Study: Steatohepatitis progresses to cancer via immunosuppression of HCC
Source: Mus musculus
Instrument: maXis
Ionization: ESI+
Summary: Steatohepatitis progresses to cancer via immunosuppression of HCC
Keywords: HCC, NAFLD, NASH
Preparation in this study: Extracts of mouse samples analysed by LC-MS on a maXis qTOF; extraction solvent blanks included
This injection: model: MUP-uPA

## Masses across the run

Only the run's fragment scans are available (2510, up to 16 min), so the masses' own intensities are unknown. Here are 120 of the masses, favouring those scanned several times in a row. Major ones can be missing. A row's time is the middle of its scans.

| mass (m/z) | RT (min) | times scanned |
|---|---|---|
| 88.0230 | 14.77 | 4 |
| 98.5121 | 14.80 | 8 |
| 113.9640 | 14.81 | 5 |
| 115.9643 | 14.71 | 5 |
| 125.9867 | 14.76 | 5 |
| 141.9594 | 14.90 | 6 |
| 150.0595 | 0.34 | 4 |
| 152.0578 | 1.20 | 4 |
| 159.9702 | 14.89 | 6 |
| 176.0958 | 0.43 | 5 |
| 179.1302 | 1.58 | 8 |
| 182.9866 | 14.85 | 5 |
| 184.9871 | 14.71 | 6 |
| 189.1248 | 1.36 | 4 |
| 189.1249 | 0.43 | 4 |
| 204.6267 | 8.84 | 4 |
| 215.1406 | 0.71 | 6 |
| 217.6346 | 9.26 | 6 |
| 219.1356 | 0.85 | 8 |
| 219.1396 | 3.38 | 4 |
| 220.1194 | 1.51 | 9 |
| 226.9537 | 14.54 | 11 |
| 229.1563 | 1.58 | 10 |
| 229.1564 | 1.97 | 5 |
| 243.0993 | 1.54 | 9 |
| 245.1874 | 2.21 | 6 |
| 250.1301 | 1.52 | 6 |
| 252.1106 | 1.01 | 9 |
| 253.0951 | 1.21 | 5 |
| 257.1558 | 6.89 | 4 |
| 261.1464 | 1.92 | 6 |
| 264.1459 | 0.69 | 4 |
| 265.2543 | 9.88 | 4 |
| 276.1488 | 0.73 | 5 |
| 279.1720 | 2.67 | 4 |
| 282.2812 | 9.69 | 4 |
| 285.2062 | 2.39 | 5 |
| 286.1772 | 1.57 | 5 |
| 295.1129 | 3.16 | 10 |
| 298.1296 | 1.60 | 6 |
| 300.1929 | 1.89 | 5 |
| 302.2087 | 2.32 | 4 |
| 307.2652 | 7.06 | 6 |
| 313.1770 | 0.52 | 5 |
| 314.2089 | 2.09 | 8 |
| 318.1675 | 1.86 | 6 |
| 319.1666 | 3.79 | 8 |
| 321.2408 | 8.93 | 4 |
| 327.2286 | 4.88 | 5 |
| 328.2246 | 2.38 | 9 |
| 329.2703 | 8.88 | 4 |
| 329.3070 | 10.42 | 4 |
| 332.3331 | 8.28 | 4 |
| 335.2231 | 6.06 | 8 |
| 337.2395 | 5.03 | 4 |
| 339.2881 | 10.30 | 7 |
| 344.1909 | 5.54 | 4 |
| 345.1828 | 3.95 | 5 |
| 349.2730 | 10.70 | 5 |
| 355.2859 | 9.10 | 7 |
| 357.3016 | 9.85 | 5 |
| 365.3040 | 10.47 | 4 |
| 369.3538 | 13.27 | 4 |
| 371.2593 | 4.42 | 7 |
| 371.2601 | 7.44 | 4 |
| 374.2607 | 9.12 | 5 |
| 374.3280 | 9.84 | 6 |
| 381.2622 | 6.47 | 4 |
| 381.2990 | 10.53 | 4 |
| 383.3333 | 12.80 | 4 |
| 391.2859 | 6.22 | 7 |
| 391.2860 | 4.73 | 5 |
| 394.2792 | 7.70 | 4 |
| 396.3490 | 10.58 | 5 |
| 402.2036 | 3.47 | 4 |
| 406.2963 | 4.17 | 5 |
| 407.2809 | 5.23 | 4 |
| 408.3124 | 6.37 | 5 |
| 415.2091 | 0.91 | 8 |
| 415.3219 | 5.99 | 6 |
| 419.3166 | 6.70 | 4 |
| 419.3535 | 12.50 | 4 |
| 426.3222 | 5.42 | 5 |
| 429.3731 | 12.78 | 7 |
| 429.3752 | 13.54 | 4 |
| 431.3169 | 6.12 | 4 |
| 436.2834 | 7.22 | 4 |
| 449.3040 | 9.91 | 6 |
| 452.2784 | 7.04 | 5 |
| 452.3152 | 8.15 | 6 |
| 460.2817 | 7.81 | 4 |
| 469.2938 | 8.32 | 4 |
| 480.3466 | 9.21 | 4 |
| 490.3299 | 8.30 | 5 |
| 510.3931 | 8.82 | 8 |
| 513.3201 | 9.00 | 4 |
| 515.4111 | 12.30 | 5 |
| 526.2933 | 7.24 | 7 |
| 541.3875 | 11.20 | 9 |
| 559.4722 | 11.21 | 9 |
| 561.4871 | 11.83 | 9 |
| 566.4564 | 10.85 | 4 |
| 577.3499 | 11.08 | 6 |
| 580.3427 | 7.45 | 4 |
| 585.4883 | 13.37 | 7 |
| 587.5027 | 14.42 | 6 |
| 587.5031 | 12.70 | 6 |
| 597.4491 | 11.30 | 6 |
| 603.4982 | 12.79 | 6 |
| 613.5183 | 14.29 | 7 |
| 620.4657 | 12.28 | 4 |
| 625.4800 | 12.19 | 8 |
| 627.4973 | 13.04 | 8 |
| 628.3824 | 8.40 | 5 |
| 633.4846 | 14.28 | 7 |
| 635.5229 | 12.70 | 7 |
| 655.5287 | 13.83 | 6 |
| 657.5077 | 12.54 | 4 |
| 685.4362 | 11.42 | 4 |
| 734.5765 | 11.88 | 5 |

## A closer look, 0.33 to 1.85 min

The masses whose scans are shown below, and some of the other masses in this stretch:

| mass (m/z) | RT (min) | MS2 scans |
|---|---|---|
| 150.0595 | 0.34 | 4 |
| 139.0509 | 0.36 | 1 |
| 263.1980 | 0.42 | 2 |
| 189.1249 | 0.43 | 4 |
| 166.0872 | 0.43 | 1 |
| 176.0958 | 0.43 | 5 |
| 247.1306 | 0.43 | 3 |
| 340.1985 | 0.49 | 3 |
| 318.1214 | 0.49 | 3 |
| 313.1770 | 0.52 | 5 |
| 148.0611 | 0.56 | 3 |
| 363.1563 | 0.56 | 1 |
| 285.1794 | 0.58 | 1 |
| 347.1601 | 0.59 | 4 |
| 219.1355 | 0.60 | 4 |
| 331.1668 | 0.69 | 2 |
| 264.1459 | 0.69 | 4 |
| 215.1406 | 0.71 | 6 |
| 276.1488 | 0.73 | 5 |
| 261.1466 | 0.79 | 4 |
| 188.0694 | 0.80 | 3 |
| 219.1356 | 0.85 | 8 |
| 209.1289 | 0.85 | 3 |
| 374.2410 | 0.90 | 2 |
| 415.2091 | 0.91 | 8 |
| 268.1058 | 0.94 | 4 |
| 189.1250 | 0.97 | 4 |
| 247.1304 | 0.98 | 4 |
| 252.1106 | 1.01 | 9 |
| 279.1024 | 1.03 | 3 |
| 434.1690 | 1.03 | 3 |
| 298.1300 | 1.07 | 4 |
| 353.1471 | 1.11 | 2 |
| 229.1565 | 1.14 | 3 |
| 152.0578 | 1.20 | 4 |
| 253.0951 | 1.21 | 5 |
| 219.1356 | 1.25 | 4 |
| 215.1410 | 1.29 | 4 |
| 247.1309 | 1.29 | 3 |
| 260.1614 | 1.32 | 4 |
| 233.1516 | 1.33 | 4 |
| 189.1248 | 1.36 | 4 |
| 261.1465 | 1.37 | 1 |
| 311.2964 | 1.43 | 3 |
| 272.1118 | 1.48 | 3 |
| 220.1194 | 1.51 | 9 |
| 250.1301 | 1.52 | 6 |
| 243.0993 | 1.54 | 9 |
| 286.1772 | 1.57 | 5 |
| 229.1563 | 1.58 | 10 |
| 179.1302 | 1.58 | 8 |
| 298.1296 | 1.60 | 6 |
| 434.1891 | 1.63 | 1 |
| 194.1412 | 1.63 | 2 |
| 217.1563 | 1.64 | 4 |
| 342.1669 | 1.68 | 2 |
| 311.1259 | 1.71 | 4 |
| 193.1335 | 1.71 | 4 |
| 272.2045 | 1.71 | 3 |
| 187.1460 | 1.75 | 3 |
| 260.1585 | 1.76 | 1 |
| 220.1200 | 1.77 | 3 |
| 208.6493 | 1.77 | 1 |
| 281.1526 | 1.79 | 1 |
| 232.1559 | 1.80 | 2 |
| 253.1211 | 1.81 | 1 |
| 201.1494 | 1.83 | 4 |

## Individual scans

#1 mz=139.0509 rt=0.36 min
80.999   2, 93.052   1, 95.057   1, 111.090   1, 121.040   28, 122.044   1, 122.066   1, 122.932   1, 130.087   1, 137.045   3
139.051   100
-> Likely formula C6H6N2O2 ([M+H]+, ion C6H7N2O2+).
Peaks: 80.999 C4HO2+; 121.040 C6H5N2O+; 139.051 C6H7N2O2+ precursor
Possible structures for C6H6N2O2 [M+H]+ (probability): Urocanic acid, O=C(O)C=Cc1cnc[nH]1: 0.48; 2-aminonicotinic acid, Nc1ncccc1C(=O)O: 0.05; 4-aminonicotinic acid, Nc1ccncc1C(=O)O: 0.03; other: 0.44

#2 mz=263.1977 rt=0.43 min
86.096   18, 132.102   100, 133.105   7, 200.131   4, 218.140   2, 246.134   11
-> Ion formula C12H27N2O4+; adduct and structure open.
Peaks: 86.096 C5H12N+; 132.102 C6H14NO2+

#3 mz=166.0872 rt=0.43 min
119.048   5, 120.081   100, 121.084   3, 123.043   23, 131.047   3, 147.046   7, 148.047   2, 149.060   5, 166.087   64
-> Likely Phenylalanine, NC(Cc1ccccc1)C(=O)O (C9H11NO2, [M+H]+).
Peaks: 119.048 C8H7O+; 120.081 C8H10N+ phenylalanine immonium; 123.043 C7H7O2+; 149.060 C9H9O2+; 166.087 C9H12NO2+ precursor
Possible structures for C9H11NO2 [M+H]+ (probability): Phenylalanine, NC(Cc1ccccc1)C(=O)O: 0.89; other: 0.11

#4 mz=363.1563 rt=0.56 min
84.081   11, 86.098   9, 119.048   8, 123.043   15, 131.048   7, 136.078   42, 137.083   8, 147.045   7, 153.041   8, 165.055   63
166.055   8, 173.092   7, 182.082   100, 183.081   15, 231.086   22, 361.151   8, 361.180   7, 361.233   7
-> Ion formula C18H23N2O6+; adduct and structure open.
Peaks: 84.081 C5H10N+; 86.098 C5H12N+; 123.043 C7H7O2+; 131.048 C9H7O+; 136.078 C8H10NO+; 147.045 C9H7O2+; 153.041 C4H9O6+; 165.055 C9H9O3+; 173.092 C7H13N2O3+; 182.082 C9H12NO3+; 183.081 C13H11O+; 231.086 C10H15O6+

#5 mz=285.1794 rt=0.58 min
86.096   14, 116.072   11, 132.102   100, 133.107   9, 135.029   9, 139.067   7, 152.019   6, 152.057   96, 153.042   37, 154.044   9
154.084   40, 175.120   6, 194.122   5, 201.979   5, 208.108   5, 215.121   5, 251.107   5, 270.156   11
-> Ion formula C12H26N2NaO4+; adduct and structure open. Another ion of the same compound would help confirm this.
Peaks: 86.096 C5H12N+; 116.072 C5H10NO2+; 132.102 C6H14NO2+; 154.084 C6H13NNaO2+

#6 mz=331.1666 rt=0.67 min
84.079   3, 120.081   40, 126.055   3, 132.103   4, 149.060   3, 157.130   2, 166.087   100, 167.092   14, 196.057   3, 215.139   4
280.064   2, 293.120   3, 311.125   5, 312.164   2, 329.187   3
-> Ion formula C18H23N2O4+; adduct and structure open.
Peaks: 120.081 C8H10N+; 166.087 C9H12NO2+

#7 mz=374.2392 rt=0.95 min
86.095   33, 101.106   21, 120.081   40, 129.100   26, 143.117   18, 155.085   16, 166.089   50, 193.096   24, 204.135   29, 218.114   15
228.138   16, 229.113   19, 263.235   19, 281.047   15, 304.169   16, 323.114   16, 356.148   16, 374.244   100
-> Low-mass fragments fit 101.106 C5H13N2+, 86.095 C5H12N+. No confident formula. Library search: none.

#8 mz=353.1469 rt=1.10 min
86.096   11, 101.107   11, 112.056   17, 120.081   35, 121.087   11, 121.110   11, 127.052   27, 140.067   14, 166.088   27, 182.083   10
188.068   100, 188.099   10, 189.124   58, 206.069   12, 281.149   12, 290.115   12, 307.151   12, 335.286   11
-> Ion formula C18H22N2NaO4+; adduct and structure open. Another ion of the same compound would help confirm this.
Peaks: 86.096 C5H12N+; 101.107 C5H13N2+; 120.081 C8H10N+; 140.067 C5H11NNaO2+; 166.088 C9H12NO2+; 182.083 C9H12NO3+; 188.068 C9H11NNaO2+; 189.124 C8H17N2O3+; 290.115 C17H17NNaO2+

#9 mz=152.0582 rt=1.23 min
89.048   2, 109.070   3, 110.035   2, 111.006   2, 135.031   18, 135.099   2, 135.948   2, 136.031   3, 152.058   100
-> Ion formula C5H6N5O+; adduct and structure open.
Peaks: 110.035 C4H4N3O+; 135.031 C5H3N4O+; 152.058 C5H6N5O+ precursor

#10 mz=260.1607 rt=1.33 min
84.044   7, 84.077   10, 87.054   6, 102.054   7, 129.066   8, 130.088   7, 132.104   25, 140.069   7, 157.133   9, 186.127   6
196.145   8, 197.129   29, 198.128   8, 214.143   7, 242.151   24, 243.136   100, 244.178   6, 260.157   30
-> Likely formula C11H21N3O4 ([M+H]+, ion C11H22N3O4+).
Peaks: 84.044 C4H6NO+; 87.054 C3H7N2O+; 102.054 C4H8NO2+; 129.066 C5H9N2O2+; 130.088 C6H12NO2+; 132.104 C6H14NO2+; 157.133 C8H17N2O+; 196.145 C10H18N3O+; 197.129 C10H17N2O2+; 242.151 C11H20N3O3+; 243.136 C11H19N2O4+

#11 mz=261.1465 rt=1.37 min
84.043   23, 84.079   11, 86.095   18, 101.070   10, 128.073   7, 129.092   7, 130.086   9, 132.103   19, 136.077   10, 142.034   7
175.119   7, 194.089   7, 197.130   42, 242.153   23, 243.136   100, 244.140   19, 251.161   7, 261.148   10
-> Likely formula C11H20N2O5 ([M+H]+, ion C11H21N2O5+).
Peaks: 84.043 C4H6NO+; 86.095 C5H12N+; 101.070 C4H9N2O+; 129.092 C7H13O2+; 130.086 C6H12NO2+; 132.103 C6H14NO2+; 136.077 C8H10NO+; 197.130 C10H17N2O2+; 243.136 C11H19N2O4+; 261.148 C11H21N2O5+ precursor
Possible structures for C11H20N2O5 [M+H]+ (probability): Glu-Leu, CC(C)CC(NC(=O)C(N)CCC(=O)O)C(=O)O: 0.17; glutamylisoleucine, CCC(C)C(NC(=O)C(N)CCC(=O)O)C(=O)O: 0.14; gamma-Glutamylleucine, CC(C)CC(NC(=O)CCC(N)C(=O)O)C(=O)O: 0.05; other: 0.64

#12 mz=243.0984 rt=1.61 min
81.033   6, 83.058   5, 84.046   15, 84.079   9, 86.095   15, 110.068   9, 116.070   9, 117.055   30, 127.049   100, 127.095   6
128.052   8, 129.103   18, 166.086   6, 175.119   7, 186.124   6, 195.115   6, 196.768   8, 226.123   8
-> Tentatively Thymidine, Cc1cn(C2CC(O)C(CO)O2)c(=O)[nH]c1=O or a related isomer (C10H14N2O5, [M+H]+).
Peaks: 81.033 C5H5O+; 84.046 C4H6NO+; 116.070 C5H10NO2+; 117.055 C5H9O3+; 127.049 C5H7N2O2+; 129.103 C6H13N2O+; 166.086 C9H12NO2+
Possible structures for C10H14N2O5 [M+H]+ (probability): Thymidine, Cc1cn(C2CC(O)C(CO)O2)c(=O)[nH]c1=O: 0.34; Cc1cn(C2OCC(O)C2CO)c(=O)nc1O: 0.04; other: 0.62

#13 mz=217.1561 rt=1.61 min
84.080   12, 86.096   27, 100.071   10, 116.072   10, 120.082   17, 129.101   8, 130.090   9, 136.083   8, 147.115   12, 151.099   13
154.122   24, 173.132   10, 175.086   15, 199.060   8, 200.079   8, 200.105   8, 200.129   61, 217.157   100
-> Best ion formula, uncertain: C10H21N2O3+.
Peaks: 84.080 C5H10N+; 86.096 C5H12N+; 116.072 C5H10NO2+; 120.082 C8H10N+; 129.101 C6H13N2O+; 147.115 C6H15N2O2+; 154.122 C9H16NO+; 200.129 C10H18NO3+; 217.157 C10H21N2O3+ precursor

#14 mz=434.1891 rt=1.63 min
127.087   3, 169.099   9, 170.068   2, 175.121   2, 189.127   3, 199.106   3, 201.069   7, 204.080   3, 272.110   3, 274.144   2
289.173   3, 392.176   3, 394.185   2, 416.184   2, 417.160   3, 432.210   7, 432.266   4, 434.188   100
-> Likely formula C17H31N5O4S2 ([M+H]+, ion C17H32N5O4S2+). This scan alone may not settle the call.
Peaks: 127.087 C6H11N2O+; 169.099 C8H13N2O2+; 170.068 C5H8N5O2+; 289.173 C12H25N4O2S+; 394.185 C16H32N3O4S2+; 416.184 C17H30N5O3S2+; 417.160 C17H29N4O4S2+; 434.188 C17H32N5O4S2+ precursor

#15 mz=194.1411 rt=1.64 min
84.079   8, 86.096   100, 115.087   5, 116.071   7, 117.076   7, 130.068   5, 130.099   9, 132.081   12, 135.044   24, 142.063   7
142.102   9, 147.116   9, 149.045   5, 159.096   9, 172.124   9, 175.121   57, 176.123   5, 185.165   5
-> Low-mass fragments fit 115.087 C5H11N2O+, 86.096 C5H12N+. No confident formula. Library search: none.

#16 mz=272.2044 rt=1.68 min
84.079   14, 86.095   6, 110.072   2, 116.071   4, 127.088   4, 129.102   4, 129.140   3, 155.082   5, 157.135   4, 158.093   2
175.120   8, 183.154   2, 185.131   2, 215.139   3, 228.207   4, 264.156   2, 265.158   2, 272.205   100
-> Low-mass fragments fit 129.140 C7H17N2+. No confident formula. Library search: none.

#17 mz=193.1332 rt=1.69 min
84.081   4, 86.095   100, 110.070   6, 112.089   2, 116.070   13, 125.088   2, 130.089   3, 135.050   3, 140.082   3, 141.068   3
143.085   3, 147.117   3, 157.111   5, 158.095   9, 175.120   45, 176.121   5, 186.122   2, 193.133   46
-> Best ion formula, uncertain: C11H17N2O+. This scan alone may not settle the call.

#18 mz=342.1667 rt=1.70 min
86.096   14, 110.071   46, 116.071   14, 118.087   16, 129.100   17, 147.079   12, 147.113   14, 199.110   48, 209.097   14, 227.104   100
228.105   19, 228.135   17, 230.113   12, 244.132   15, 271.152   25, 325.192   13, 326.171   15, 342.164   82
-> Likely formula C15H23N3O6 ([M+H]+, ion C15H24N3O6+).
Peaks: 86.096 C5H12N+; 110.071 C5H8N3+; 116.071 C5H10NO2+; 118.087 C5H12NO2+; 147.079 C5H11N2O3+; 147.113 C6H15N2O2+; 227.104 C10H15N2O4+; 228.135 C10H18N3O3+; 230.113 C9H16N3O4+; 342.164 C15H24N3O6+ precursor
Possible structures for C15H23N3O6 [M+H]+ (probability): Pro-Glu-Pro, O=C(O)CCC(NC(=O)C1CCCN1)C(=O)N1CCCC1C(=O)O: 0.24; other: 0.76

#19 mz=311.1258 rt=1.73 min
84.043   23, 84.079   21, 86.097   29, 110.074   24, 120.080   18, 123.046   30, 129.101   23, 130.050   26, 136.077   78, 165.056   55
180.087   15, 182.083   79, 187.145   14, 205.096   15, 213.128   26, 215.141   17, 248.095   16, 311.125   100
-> Likely Glutamyltyrosine, NC(CCC(=O)NC(Cc1ccc(O)cc1)C(=O)O)C(=O)O (C14H18N2O6, [M+H]+).
Peaks: 84.043 C4H6NO+; 86.097 C5H12N+; 120.080 C8H10N+ phenylalanine immonium; 123.046 C7H7O2+; 130.050 C5H8NO3+ from *C(=O)CCC(N)C(=O)O; 136.077 C8H10NO+ tyrosine immonium; 165.056 C9H9O3+ from *C(Cc1ccc(O)cc1)C(=O)O; 180.087 C6H14NO5+; 182.083 C9H12NO3+ from *NC(Cc1ccc(O)cc1)C(=O)O; 248.095 C13H14NO4+; 311.125 C14H19N2O6+ precursor
Possible structures for C14H18N2O6 [M+H]+ (probability): Glutamyltyrosine, NC(CCC(=O)NC(Cc1ccc(O)cc1)C(=O)O)C(=O)O: 0.80; other: 0.20

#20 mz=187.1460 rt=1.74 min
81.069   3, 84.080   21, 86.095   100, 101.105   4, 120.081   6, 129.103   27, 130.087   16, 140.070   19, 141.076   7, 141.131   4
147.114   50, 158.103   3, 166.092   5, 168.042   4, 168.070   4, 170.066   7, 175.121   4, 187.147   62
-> Ion formula C9H19N2O2+; adduct and structure open.
Peaks: 84.080 C5H10N+; 86.095 C5H12N+; 120.081 C8H10N+; 129.103 C6H13N2O+; 130.087 C6H12NO2+; 147.114 C6H15N2O2+; 187.147 C9H19N2O2+ precursor

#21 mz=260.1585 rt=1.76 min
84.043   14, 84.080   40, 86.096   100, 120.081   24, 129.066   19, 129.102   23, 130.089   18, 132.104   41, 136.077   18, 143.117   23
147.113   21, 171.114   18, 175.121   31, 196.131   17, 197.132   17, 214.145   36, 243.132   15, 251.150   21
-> Precursor loses NH3 to 243.132. Formula candidates: C11H22N3O4+, score 0.79. If right, neutral C11H21N3O4, [M+H]+. If C11H22N3O4+: fragments: 196.131 C6H18N3O4+, 171.114 C8H15N2O2+, 147.113 C6H15N2O2+, 143.117 C7H15N2O+, 136.077 C8H10NO+, 132.104 C6H14NO2+, 129.102 C6H13N2O+, 129.066 C5H9N2O2+, 120.081 C8H10N+, 86.096 C5H12N+, 84.080 C5H10N+, 84.043 C4H6NO+. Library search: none.

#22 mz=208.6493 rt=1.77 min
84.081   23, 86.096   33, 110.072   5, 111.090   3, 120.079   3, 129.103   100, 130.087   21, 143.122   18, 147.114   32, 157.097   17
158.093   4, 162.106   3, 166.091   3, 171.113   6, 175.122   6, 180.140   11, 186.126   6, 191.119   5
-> No confident formula. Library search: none.

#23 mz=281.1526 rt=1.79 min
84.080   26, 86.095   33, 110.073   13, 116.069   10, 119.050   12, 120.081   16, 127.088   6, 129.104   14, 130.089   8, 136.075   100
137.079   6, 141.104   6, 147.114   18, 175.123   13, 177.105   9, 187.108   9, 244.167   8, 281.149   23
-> [M+H]+ of C14H20N2O4; probably Tyrosyl-Valine, CC(C)C(NC(=O)C(N)Cc1ccc(O)cc1)C(=O)O or a near isomer.
Peaks: 84.080 C5H10N+; 86.095 C5H12N+; 119.050 C8H7O+; 120.081 C8H10N+; 127.088 C6H11N2O+; 129.104 C6H13N2O+; 136.075 C8H10NO+; 141.104 C7H13N2O+; 147.114 C6H15N2O2+; 175.123 C11H15N2+; 177.105 C10H13N2O+; 187.108 C8H15N2O3+; 281.149 C14H21N2O4+ precursor

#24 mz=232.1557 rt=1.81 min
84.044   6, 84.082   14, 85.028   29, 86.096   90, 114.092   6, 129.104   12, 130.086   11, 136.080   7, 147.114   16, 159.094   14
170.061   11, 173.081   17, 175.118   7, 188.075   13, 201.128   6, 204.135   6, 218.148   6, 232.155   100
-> Ion formula C11H22NO4+; adduct and structure open. This scan alone may not settle the call.
Peaks: 84.044 C4H6NO+; 84.082 C5H10N+; 85.028 C4H5O2+; 86.096 C5H12N+; 114.092 C6H12NO+; 130.086 C6H12NO2+; 173.081 C8H13O4+; 232.155 C11H22NO4+ precursor

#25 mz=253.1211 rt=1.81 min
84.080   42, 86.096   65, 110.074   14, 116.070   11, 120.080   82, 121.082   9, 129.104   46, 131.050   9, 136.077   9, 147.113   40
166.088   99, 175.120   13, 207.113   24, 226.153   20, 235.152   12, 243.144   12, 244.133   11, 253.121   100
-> [M+H]+ of C12H16N2O4; probably Ser-phe, NC(CO)C(=O)NC(Cc1ccccc1)C(=O)O or a near isomer.
Peaks: 84.080 C5H10N+; 86.096 C5H12N+; 116.070 C5H10NO2+; 120.080 C8H10N+; 129.104 C6H13N2O+; 131.050 C9H7O+; 136.077 C8H10NO+; 166.088 C9H12NO2+; 207.113 C11H15N2O2+; 253.121 C12H17N2O4+ precursor

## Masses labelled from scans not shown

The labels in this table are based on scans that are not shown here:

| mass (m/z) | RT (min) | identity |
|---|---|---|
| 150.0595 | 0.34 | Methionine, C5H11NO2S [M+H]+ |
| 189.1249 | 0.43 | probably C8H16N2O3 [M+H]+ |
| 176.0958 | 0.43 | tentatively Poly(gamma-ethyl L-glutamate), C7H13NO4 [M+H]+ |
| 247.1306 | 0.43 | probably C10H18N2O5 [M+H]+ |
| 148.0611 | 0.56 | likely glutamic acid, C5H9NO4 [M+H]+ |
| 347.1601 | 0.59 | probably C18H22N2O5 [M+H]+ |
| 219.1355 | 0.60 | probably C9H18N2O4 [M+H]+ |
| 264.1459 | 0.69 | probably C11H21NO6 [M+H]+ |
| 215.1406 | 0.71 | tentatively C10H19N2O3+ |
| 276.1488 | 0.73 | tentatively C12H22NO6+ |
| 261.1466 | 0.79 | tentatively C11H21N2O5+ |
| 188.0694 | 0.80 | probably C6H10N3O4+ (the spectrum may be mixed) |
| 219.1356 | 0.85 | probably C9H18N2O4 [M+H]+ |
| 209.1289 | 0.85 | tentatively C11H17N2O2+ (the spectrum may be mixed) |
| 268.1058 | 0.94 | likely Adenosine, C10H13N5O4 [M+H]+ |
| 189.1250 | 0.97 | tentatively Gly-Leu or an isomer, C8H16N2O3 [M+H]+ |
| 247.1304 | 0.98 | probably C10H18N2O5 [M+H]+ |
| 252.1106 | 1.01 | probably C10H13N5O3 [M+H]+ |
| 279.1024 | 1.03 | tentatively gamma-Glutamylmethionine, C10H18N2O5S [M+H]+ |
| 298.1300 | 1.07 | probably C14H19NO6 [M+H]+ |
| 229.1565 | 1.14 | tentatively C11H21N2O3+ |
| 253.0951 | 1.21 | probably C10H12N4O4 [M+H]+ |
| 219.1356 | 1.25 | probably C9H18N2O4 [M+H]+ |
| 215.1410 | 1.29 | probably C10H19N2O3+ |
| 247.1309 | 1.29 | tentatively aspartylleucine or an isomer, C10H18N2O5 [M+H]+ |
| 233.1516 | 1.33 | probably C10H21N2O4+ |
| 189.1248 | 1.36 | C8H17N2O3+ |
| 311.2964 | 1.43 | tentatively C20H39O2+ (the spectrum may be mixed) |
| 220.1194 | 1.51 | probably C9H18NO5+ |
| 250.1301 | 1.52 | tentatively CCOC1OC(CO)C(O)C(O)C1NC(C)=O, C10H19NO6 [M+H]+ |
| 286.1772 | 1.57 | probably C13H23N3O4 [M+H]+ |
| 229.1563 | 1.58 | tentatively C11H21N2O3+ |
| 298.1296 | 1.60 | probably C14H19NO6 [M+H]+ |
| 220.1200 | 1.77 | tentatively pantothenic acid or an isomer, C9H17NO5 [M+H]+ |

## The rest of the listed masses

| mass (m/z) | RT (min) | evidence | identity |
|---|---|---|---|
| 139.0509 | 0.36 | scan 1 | probably C6H6N2O2 [M+H]+ |
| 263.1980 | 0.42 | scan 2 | C12H27N2O4+ |
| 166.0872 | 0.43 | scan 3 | likely Phenylalanine, C9H11NO2 [M+H]+ |
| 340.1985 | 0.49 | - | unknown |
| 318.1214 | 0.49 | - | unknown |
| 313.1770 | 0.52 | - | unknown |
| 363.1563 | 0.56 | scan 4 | C18H23N2O6+ |
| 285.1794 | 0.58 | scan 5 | probably C12H26N2NaO4+ |
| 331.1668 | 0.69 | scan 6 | C18H23N2O4+ |
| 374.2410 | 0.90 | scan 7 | unknown |
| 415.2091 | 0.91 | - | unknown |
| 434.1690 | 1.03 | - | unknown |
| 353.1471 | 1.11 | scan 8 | probably C18H22N2NaO4+ |
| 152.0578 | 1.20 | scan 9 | C5H6N5O+ |
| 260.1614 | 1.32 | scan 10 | probably C11H21N3O4 [M+H]+ |
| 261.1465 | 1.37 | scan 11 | probably C11H20N2O5 [M+H]+ |
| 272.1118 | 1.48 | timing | probably [M+Na]+ of the molecule that gives 250.1301 (tentatively CCOC1OC(CO)C(O)C(O)C1NC(C)=O) |
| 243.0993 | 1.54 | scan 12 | tentatively Thymidine or an isomer, C10H14N2O5 [M+H]+ |
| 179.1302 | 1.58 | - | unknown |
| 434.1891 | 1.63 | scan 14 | probably C17H31N5O4S2 [M+H]+ |
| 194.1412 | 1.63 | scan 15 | unknown |
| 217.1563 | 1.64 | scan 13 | tentatively C10H21N2O3+ |
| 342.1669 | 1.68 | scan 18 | probably C15H23N3O6 [M+H]+ |
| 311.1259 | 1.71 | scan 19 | likely Glutamyltyrosine, C14H18N2O6 [M+H]+ |
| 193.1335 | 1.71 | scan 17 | tentatively C11H17N2O+ |
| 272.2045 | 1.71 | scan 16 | unknown |
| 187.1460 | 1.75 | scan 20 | C9H19N2O2+ |
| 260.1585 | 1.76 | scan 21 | unknown |
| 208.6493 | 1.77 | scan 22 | unknown |
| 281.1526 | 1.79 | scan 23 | likely Tyrosyl-Valine or an isomer, C14H20N2O4 [M+H]+ |
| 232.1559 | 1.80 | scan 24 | probably C11H22NO4+ |
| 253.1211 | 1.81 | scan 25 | likely Ser-phe or an isomer, C12H16N2O4 [M+H]+ |
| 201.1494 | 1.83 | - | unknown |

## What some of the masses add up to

- At 1.52 min, 2 masses probably come from one molecule, tentatively CCOC1OC(CO)C(O)C(O)C1NC(C)=O (C10H19NO6): 250.1301 [M+H]+ and 272.1118 [M+Na]+.